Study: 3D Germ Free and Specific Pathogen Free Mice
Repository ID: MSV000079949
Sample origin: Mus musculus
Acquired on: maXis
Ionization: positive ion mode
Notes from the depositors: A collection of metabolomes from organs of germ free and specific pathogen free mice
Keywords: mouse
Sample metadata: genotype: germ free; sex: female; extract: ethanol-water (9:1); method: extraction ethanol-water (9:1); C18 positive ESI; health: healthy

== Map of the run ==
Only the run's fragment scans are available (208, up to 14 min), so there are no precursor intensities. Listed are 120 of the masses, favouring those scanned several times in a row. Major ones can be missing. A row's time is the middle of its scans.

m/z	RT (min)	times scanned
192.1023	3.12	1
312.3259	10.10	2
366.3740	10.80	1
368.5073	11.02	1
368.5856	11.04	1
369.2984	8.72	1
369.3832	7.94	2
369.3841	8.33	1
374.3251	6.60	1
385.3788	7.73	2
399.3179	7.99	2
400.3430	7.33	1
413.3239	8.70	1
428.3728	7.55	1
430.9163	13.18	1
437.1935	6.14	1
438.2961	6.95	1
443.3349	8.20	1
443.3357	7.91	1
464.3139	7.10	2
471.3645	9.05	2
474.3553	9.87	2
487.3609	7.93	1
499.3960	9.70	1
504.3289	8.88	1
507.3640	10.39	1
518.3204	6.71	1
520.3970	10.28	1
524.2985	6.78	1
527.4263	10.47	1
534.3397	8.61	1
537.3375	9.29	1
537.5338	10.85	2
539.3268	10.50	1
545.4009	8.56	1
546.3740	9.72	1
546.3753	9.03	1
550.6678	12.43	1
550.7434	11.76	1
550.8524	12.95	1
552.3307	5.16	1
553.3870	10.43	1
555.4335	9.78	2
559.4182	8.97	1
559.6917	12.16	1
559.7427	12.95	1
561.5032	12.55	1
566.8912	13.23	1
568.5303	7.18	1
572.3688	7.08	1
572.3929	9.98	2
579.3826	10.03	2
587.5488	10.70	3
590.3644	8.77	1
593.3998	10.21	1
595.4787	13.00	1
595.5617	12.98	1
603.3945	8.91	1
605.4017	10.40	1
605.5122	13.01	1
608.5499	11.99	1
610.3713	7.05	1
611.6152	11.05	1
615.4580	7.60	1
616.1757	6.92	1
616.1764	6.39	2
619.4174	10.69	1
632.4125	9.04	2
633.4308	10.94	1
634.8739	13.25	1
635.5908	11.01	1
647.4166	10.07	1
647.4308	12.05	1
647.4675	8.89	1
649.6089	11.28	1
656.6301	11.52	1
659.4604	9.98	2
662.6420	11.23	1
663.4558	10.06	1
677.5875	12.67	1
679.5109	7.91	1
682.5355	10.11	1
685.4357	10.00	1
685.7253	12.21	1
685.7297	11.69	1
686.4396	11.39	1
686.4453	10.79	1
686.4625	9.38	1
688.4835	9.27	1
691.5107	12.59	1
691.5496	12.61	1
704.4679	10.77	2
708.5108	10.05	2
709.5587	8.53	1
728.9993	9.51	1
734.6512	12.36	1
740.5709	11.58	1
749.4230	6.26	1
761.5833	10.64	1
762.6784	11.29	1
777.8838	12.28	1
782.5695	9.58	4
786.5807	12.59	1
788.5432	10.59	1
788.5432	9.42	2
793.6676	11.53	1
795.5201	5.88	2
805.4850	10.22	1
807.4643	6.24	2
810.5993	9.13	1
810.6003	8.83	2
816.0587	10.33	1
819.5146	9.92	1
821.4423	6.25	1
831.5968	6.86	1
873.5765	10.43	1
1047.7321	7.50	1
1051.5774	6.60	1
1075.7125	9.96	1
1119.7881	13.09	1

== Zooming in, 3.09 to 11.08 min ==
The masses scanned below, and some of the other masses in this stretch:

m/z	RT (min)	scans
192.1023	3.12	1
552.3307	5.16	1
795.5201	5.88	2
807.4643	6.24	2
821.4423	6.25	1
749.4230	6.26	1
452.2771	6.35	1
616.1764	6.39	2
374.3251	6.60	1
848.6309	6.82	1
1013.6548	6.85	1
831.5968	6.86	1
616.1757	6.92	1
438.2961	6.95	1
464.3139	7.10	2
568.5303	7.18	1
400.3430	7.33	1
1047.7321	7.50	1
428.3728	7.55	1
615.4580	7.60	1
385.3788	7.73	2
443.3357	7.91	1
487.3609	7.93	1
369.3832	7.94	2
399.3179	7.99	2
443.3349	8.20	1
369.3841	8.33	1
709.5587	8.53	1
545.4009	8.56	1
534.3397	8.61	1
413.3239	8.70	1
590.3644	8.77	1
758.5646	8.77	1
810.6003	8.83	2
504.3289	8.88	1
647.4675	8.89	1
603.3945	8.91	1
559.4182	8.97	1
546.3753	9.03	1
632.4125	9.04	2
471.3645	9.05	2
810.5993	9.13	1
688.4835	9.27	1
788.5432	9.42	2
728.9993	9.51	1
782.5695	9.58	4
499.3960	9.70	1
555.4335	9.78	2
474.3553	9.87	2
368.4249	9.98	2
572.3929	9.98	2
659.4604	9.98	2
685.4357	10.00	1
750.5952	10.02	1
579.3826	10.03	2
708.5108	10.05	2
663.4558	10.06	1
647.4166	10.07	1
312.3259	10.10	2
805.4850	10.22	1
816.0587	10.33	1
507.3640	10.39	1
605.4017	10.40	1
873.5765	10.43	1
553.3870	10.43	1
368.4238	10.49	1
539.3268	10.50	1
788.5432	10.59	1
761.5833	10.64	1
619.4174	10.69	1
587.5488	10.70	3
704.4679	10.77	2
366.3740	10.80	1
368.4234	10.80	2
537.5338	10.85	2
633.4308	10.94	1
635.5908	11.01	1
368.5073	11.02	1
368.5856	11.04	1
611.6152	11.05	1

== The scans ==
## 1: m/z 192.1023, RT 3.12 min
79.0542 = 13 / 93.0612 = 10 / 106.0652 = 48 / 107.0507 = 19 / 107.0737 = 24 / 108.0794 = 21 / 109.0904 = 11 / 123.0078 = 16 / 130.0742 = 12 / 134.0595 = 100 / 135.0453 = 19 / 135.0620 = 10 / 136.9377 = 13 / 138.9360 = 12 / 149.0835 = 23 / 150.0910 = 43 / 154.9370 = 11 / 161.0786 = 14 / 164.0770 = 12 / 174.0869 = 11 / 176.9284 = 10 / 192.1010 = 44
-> Ion formula C11H14NO2+; adduct and structure open.
Fragment ions: 192.1010 C11H14NO2+ (precursor); 150.0910 C9H12NO+ loss of C2H2O; 149.0835 C9H11NO+•; 134.0595 C8H8NO+ loss of C3H6O; 107.0737 C7H9N+•; 106.0652 C7H8N+ loss of C4H6O2; 79.0542 C6H7+

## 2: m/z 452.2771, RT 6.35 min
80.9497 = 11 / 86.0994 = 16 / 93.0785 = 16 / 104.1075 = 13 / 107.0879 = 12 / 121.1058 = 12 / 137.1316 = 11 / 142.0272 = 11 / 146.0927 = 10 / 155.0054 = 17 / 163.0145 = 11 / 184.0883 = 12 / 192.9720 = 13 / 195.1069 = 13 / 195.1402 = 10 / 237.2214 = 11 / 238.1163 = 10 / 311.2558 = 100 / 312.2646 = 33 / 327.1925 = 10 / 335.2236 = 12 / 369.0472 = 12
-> Fragments are those of a lysophosphatidylethanolamine. Mass fits LPE 16:1, C21H42NO7P, as [M+H]+.
Fragment ions: 335.2236 C20H31O4+; 327.1925 C14H32O6P+; 237.2214 C16H29O+; 163.0145 C5H8O4P+; 142.0272 C2H9NO4P+; 137.1316 C10H17+

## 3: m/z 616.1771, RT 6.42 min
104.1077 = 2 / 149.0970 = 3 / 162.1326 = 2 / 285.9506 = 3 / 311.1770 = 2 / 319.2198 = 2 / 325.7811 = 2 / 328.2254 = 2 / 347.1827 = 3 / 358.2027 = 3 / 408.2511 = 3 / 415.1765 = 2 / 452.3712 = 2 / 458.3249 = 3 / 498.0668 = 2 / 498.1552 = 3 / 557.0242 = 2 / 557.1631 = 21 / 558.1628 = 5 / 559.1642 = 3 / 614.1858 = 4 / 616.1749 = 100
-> Small ions: 149.0970 C10H13O+, 104.1077 C5H14NO+.

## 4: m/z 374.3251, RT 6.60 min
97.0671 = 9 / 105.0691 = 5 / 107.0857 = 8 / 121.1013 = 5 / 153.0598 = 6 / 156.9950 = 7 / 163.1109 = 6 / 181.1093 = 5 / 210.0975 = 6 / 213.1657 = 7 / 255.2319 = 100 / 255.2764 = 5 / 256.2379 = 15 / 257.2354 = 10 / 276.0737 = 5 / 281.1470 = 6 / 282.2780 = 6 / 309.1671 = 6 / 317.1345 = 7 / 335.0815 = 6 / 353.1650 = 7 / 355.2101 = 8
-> Tentative composition C21H44NO4+.
Fragment ions: 282.2780 C18H36NO+ loss of C3H8O3; 255.2319 C16H31O2+; 163.1109 C11H15O+; 121.1013 C9H13+; 107.0857 C8H11+; 105.0691 C8H9+

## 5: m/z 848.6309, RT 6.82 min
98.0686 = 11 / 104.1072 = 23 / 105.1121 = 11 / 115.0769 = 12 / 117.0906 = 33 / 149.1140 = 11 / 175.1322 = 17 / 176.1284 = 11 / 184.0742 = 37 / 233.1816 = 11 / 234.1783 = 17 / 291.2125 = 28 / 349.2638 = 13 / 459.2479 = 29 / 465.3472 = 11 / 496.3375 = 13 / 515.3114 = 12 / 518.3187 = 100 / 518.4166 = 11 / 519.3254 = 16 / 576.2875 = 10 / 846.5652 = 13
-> Small ions: 104.1072 C5H14NO+.

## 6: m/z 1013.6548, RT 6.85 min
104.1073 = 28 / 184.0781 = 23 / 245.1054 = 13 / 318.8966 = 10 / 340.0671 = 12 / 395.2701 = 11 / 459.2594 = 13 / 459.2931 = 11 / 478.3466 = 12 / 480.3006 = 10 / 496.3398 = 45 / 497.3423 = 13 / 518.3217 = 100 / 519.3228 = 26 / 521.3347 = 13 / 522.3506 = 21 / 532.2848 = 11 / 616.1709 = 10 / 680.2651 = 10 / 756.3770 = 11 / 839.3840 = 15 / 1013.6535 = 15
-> Ion formula C48H100N2NaO14P2+; adduct and structure open. This ion alone may not settle the call.
Fragment ions: 1013.6535 C48H100N2NaO14P2+ (precursor); 104.1073 C5H14NO+

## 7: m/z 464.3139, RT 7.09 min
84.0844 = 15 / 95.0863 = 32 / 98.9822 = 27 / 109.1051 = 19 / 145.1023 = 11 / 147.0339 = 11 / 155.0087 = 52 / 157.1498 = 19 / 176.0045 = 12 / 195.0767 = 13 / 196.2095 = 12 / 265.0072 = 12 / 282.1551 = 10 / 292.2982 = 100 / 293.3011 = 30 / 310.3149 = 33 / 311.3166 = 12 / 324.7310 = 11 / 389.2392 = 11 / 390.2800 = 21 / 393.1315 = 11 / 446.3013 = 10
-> Tentatively the lipid LPE O-18:2 (C23H46NO6P, [M+H]+).

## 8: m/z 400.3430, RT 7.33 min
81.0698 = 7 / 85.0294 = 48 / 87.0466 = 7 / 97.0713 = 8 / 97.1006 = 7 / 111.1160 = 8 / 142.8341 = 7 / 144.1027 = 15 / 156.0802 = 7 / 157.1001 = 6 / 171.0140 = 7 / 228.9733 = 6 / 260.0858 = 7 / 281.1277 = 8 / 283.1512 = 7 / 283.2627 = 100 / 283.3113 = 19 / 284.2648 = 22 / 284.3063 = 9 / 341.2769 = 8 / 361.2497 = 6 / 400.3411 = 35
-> Tentative composition C23H46NO4+.
Fragment ions: 400.3411 C23H46NO4+ (precursor); 283.2627 C18H35O2+; 144.1027 C7H14NO2+; 111.1160 C8H15+; 97.1006 C7H13+; 85.0294 C4H5O2+; 81.0698 C6H9+

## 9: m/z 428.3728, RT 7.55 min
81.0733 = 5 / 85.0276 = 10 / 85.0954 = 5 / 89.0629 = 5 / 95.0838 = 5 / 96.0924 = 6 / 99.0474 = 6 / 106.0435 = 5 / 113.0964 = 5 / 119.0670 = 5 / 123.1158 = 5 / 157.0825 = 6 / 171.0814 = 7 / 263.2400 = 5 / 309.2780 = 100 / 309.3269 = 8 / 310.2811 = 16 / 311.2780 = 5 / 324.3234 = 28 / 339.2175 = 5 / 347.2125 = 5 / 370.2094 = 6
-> Ion formula C25H50NO4+; adduct and structure open.
Fragment ions: 309.2780 C20H37O2+; 113.0964 C7H13O+; 85.0276 C4H5O2+

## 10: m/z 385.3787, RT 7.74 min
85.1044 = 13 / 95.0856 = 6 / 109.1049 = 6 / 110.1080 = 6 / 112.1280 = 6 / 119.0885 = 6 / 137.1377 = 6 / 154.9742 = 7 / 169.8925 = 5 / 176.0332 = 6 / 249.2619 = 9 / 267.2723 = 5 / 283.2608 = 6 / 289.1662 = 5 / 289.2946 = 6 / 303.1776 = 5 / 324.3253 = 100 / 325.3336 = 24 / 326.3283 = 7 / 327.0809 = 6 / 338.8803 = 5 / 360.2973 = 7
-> Tentative composition C23H49N2O2+.
Structure candidates for C23H48N2O2 [M+H]+, most likely first: N,N-dimethyl-3-(octadecanoylamino)propan-1-amine oxide, CCCCCCCCCCCCCCCCCC(=O)NCCC[N+](C)(C)[O-] (0.15); something else (0.85)
Fragment ions: 324.3253 C21H42NO+ loss of C2H7NO; 95.0856 C7H11+

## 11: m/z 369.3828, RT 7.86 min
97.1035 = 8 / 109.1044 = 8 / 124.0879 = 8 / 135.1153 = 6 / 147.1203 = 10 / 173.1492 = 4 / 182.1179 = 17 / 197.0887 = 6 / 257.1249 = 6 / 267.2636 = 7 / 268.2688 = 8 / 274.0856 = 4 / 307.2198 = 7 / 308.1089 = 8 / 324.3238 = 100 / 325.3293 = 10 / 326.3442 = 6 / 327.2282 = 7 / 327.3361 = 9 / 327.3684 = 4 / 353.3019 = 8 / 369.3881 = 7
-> Ion formula C23H49N2O+; adduct and structure open. A better scan would help confirm this.

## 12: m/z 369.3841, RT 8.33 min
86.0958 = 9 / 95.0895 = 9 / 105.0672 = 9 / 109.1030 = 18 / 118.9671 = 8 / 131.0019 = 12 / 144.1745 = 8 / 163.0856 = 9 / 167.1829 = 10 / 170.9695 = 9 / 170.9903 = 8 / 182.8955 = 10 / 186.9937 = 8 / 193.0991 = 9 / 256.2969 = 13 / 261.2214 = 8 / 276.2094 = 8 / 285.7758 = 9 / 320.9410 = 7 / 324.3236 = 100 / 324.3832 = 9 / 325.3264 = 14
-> Tentative composition C23H49N2O+.

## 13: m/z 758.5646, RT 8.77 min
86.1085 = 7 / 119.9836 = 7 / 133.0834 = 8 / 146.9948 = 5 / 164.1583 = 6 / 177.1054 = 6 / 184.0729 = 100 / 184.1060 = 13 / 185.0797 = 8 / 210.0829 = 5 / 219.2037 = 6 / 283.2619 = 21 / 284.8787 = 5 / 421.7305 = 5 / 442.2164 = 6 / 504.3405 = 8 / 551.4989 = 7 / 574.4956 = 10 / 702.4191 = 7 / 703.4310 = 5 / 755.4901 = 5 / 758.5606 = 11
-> Lipid: PC 34:2 (C42H80NO8P, [M+H]+).
Fragment ions: 758.5606 C42H81NO8P+ (precursor); 283.2619 C18H35O2+; 184.0729 C5H15NO4P+; 119.9836 C2H3NO3P+

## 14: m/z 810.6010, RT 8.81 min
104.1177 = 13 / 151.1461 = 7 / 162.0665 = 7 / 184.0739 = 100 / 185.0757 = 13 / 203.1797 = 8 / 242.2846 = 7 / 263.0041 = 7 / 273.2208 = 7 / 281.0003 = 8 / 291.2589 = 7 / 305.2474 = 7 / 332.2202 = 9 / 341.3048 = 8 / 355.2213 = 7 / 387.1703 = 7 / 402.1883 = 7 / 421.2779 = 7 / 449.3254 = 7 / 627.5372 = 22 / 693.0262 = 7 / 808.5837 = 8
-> Level 3: PC 38:4 | C46H84NO8P | [M+H]+. Only the total of carbons and double bonds is known.
Fragment ions: 449.3254 C27H45O5+; 387.1703 C22H28O4P+; 341.3048 C21H41O3+; 332.2202 C20H30NO3+; 305.2474 C20H33O2+; 273.2208 C19H29O+; 242.2846 C16H36N+; 203.1797 C15H23+; 184.0739 C5H15NO4P+

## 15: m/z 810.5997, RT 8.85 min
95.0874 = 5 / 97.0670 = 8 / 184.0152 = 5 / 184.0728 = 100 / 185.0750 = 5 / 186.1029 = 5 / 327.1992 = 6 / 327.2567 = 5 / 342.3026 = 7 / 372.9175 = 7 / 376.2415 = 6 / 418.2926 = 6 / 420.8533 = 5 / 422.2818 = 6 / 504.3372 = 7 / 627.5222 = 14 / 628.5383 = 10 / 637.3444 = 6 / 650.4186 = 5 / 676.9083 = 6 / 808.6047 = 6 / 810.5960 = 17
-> Probably PC 38:4, C46H84NO8P, as [M+H]+.
Fragment ions: 810.5960 C46H85NO8P+ (precursor); 184.0728 C5H15NO4P+; 184.0152 C7H7NO3P+

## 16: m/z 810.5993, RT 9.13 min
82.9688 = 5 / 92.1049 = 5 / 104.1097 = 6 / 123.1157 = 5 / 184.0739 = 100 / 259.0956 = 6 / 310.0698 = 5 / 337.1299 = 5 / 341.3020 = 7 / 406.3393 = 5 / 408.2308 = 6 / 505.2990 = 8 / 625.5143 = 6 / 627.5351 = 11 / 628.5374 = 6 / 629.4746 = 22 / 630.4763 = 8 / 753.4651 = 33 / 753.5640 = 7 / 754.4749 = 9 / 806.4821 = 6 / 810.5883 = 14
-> PC 38:4, C46H84NO8P, [M+H]+; phosphatidylcholine by its class-specific fragments.
Fragment ions: 627.5351 C41H71O4+; 625.5143 C34H74O7P+; 184.0739 C5H15NO4P+

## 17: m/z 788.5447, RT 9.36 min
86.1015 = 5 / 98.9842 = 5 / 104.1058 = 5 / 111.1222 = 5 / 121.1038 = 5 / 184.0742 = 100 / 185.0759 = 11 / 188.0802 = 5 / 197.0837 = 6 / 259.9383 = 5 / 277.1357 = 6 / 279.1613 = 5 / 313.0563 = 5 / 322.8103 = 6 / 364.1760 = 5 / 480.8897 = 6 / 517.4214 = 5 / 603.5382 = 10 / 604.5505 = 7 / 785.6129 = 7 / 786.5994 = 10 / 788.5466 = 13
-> Tentatively the lipid PS 36:2 (C42H78NO10P, [M+H]+).
Fragment ions: 788.5466 C42H79NO10P+ (precursor); 604.5505 C35H74NO6+; 603.5382 C39H71O4+; 364.1760 C19H26NO6+; 184.0742 C5H15NO4P+; 98.9842 H4O4P+

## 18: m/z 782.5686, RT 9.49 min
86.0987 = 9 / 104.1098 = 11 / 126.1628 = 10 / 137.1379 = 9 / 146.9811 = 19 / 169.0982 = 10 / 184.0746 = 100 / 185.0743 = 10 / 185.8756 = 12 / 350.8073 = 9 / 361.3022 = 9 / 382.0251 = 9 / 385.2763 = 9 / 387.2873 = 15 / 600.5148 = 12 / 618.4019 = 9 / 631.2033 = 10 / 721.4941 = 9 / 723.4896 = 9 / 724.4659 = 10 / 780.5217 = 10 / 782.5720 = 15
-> Probably PC 36:4, C44H80NO8P, as [M+H]+.
Fragment ions: 782.5720 C44H81NO8P+ (precursor); 387.2873 C25H39O3+; 169.0982 C6H18O3P+

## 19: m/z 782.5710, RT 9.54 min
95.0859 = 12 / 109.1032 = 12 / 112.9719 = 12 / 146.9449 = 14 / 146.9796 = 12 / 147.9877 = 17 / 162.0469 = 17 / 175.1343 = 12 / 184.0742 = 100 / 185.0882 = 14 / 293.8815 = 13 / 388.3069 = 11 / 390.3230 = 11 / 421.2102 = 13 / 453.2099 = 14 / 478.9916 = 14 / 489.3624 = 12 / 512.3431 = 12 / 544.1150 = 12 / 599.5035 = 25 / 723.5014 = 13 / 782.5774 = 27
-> Tentatively the lipid PC 36:4 (C44H80NO8P, [M+H]+).

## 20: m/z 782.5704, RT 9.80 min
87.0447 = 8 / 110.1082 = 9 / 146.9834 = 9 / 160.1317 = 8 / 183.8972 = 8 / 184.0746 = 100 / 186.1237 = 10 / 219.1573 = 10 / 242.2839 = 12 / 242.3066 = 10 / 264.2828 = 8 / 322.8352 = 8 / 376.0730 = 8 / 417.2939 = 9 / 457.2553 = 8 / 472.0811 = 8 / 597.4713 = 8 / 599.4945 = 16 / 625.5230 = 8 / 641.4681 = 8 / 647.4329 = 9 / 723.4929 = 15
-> Probably PC 36:4, C44H80NO8P, as [M+H]+.
Fragment ions: 723.4929 C41H72O8P+ loss of C3H9N; 242.2839 C16H36N+; 146.9834 C4H4O4P+; 87.0447 C4H7O2+

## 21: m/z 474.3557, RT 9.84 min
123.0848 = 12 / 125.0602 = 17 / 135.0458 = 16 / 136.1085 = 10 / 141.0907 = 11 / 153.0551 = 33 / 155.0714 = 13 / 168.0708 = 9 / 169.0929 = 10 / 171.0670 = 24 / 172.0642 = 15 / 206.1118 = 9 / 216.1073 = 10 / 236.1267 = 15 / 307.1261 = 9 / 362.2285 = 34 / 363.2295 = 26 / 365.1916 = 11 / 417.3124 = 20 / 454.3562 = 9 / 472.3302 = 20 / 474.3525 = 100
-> Small ions: 153.0551 C8H9O3+, 125.0602 C7H9O2+.

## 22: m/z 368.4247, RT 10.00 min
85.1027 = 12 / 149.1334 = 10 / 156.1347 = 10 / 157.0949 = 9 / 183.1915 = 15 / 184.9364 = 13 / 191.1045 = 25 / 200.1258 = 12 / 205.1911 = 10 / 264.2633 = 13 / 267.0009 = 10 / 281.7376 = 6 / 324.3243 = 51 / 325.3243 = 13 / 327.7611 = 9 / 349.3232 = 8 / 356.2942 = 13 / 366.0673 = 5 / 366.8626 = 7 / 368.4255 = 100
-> Tentative composition C25H54N+. A better scan would help confirm this. Some main peaks are unassigned, so the spectrum may be mixed.

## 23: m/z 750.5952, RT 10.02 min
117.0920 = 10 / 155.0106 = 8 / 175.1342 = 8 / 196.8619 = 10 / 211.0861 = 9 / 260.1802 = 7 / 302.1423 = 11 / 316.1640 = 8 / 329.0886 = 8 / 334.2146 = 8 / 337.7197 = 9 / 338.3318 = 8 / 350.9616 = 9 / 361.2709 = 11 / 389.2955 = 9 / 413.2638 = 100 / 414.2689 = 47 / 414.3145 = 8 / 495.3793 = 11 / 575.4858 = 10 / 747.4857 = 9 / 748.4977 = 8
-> Small ions: 117.0920 C6H13O2+.

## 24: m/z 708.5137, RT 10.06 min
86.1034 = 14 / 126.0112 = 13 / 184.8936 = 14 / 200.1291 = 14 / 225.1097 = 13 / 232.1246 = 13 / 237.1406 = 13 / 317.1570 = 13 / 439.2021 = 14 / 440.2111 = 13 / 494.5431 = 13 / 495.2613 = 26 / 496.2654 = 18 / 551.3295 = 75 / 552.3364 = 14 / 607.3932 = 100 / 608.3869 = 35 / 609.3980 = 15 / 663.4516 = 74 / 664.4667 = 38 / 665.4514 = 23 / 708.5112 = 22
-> Tentative composition C49H67NNaO+. A better scan would help confirm this.

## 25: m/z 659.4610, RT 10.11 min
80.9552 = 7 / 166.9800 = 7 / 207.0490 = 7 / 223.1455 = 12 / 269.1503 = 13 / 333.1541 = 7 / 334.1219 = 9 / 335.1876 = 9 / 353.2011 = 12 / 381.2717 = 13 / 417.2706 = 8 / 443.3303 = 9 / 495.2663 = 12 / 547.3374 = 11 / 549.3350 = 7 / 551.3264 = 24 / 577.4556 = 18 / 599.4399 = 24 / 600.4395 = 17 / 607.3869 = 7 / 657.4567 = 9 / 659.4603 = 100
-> Precursor loses C2H4O2 to 599.4399.

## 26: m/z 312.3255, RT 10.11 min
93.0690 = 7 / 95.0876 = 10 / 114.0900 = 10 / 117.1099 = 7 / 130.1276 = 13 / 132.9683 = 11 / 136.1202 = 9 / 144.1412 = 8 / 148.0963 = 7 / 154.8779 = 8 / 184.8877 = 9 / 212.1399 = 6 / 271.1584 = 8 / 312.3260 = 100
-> Tentative composition C20H42NO+. A better scan would help confirm this.

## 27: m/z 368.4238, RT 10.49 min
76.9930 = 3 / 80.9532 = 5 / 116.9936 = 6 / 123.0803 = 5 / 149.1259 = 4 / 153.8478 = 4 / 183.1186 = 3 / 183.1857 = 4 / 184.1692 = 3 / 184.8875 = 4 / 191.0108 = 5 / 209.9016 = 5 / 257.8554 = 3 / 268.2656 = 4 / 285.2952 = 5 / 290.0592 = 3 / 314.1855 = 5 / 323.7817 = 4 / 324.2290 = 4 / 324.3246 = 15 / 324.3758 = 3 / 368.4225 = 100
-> Tentative composition C25H54N+. A better scan would help confirm this.

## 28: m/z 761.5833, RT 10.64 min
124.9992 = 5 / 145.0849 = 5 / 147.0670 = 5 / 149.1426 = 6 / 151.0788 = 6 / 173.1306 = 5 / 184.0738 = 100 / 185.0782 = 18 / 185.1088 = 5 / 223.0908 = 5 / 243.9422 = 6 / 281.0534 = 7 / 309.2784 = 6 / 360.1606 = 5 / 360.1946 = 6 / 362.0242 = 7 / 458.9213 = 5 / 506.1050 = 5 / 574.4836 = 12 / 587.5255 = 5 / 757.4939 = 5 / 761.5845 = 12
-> Tentative composition C42H83NO8P+. The selected precursor is its M+1 isotope peak.

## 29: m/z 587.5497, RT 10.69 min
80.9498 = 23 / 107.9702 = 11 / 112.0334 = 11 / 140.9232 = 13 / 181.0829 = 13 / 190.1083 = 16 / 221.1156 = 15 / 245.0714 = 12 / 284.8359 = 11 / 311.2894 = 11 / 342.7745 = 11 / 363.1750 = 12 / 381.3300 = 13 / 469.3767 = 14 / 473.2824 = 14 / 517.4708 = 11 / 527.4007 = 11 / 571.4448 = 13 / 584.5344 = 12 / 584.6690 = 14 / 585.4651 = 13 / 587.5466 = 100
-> Tentative composition C36H72N2NaO2+. This ion alone may not settle the call. Some main peaks are unassigned, so the spectrum may be mixed.

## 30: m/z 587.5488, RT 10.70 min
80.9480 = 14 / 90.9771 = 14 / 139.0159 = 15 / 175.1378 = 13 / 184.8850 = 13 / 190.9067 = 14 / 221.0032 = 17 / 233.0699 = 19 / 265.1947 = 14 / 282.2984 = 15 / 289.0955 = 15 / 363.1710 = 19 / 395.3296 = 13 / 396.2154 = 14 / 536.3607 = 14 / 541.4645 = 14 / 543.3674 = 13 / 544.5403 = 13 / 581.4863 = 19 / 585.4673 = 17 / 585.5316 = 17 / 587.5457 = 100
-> Tentative composition C36H72N2NaO2+. This ion alone may not settle the call. Some main peaks are unassigned, so the spectrum may be mixed.

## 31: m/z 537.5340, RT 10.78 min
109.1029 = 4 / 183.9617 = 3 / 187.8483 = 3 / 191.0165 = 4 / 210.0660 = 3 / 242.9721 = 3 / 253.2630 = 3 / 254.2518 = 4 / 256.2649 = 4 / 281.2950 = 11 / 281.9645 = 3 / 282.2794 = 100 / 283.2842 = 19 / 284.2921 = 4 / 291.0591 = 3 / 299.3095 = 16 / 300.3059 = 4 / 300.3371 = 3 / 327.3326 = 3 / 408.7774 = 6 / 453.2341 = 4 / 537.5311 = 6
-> C34H69N2O2+; most likely C34H68N2O2 as [M+H]+. No structure assigned. A better scan would help confirm this.
Structure candidates for C34H68N2O2 [M+H]+, most likely first: N-[2-(hexadecanoylamino)ethyl]hexadecanamide, CCCCCCCCCCCCCCCC(=O)NCCNC(=O)CCCCCCCCCCCCCCC (0.26); 2-hexyl-N-[2-(2-hexyldecanoylamino)ethyl]decanamide, CCCCCCCCC(CCCCCC)C(=O)NCCNC(=O)C(CCCCCC)CCCCCCCC (0.04); something else (0.70)
Fragment ions: 537.5311 C34H69N2O2+ (precursor); 282.2794 C18H36NO+; 281.2950 C18H37N2+

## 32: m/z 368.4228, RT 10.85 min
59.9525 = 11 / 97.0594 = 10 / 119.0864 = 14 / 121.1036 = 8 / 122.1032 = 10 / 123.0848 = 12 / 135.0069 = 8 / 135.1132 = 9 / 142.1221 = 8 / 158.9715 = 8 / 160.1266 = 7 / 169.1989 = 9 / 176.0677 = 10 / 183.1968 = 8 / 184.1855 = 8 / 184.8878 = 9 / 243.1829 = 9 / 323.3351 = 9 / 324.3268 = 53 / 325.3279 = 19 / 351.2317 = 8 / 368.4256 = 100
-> Tentative composition C25H54N+. A better scan would help confirm this.

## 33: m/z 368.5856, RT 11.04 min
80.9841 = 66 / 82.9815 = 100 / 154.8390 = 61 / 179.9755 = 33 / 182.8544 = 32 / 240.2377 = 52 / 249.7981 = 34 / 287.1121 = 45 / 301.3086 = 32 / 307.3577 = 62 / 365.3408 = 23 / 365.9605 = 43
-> Reads as inorganic or metal-containing ion.

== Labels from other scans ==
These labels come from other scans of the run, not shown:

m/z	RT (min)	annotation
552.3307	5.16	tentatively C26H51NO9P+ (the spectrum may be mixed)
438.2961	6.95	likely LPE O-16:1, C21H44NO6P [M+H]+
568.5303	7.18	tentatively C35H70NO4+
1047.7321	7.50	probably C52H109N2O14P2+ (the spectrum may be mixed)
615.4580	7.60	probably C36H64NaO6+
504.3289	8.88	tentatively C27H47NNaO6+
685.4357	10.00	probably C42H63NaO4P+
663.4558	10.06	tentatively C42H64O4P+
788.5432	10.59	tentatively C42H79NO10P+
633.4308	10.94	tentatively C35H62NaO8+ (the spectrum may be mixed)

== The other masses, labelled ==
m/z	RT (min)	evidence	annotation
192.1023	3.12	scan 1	C11H14NO2+
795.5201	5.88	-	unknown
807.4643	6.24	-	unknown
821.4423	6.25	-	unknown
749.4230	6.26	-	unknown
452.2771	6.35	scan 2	LPE 16:1, C21H42NO7P [M+H]+
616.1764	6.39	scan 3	unknown
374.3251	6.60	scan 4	tentatively C21H44NO4+
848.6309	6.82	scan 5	unknown
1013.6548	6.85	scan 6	probably C48H100N2NaO14P2+
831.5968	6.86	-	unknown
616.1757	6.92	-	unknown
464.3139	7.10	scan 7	tentatively LPE O-18:2, C23H46NO6P [M+H]+
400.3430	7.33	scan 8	tentatively C23H46NO4+
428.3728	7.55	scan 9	C25H50NO4+
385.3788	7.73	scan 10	tentatively C23H49N2O2+
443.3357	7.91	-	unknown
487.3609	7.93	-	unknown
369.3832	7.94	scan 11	probably C23H49N2O+
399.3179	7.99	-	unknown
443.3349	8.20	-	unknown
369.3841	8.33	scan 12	tentatively C23H49N2O+
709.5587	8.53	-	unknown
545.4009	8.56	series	likely a PEG-type polymer or detergent, in a series 44.026 Da apart in neutral mass
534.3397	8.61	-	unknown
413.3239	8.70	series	likely a PEG-type polymer or detergent, in a series 44.026 Da apart in neutral mass
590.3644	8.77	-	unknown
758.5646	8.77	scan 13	PC 34:2, C42H80NO8P [M+H]+
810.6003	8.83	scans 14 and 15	PC 38:4, C46H84NO8P [M+H]+
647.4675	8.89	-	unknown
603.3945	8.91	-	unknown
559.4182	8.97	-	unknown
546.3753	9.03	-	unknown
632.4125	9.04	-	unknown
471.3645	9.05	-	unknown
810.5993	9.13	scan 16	PC 38:4, C46H84NO8P [M+H]+
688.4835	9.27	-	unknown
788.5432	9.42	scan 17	tentatively PS 36:2, C42H78NO10P [M+H]+
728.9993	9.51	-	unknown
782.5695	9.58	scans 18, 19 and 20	likely PC 36:4, C44H80NO8P [M+H]+
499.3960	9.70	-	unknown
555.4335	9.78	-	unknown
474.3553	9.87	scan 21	unknown
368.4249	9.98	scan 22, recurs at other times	tentatively C25H54N+ (the spectrum may be mixed) (perhaps background, or a peak's tail)
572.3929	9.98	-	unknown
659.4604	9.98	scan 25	unknown
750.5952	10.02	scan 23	unknown
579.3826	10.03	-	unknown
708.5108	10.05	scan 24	tentatively C49H67NNaO+
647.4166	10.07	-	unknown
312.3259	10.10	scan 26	tentatively C20H42NO+
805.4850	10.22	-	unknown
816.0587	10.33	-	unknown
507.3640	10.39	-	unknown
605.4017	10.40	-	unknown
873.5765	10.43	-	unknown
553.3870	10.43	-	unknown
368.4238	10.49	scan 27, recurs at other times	tentatively C25H54N+ (perhaps background, or a peak's tail)
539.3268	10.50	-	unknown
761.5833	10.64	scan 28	perhaps an isotope peak of C42H83NO8P+
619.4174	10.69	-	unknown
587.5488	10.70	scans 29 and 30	tentatively C36H72N2NaO2+ (the spectrum may be mixed)
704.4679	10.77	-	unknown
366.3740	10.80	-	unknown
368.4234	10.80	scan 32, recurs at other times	tentatively C25H54N+ (perhaps background, or a peak's tail)
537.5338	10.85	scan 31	probably C34H68N2O2 [M+H]+
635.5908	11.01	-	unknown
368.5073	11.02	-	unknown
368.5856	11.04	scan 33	probably an inorganic or metal-containing ion
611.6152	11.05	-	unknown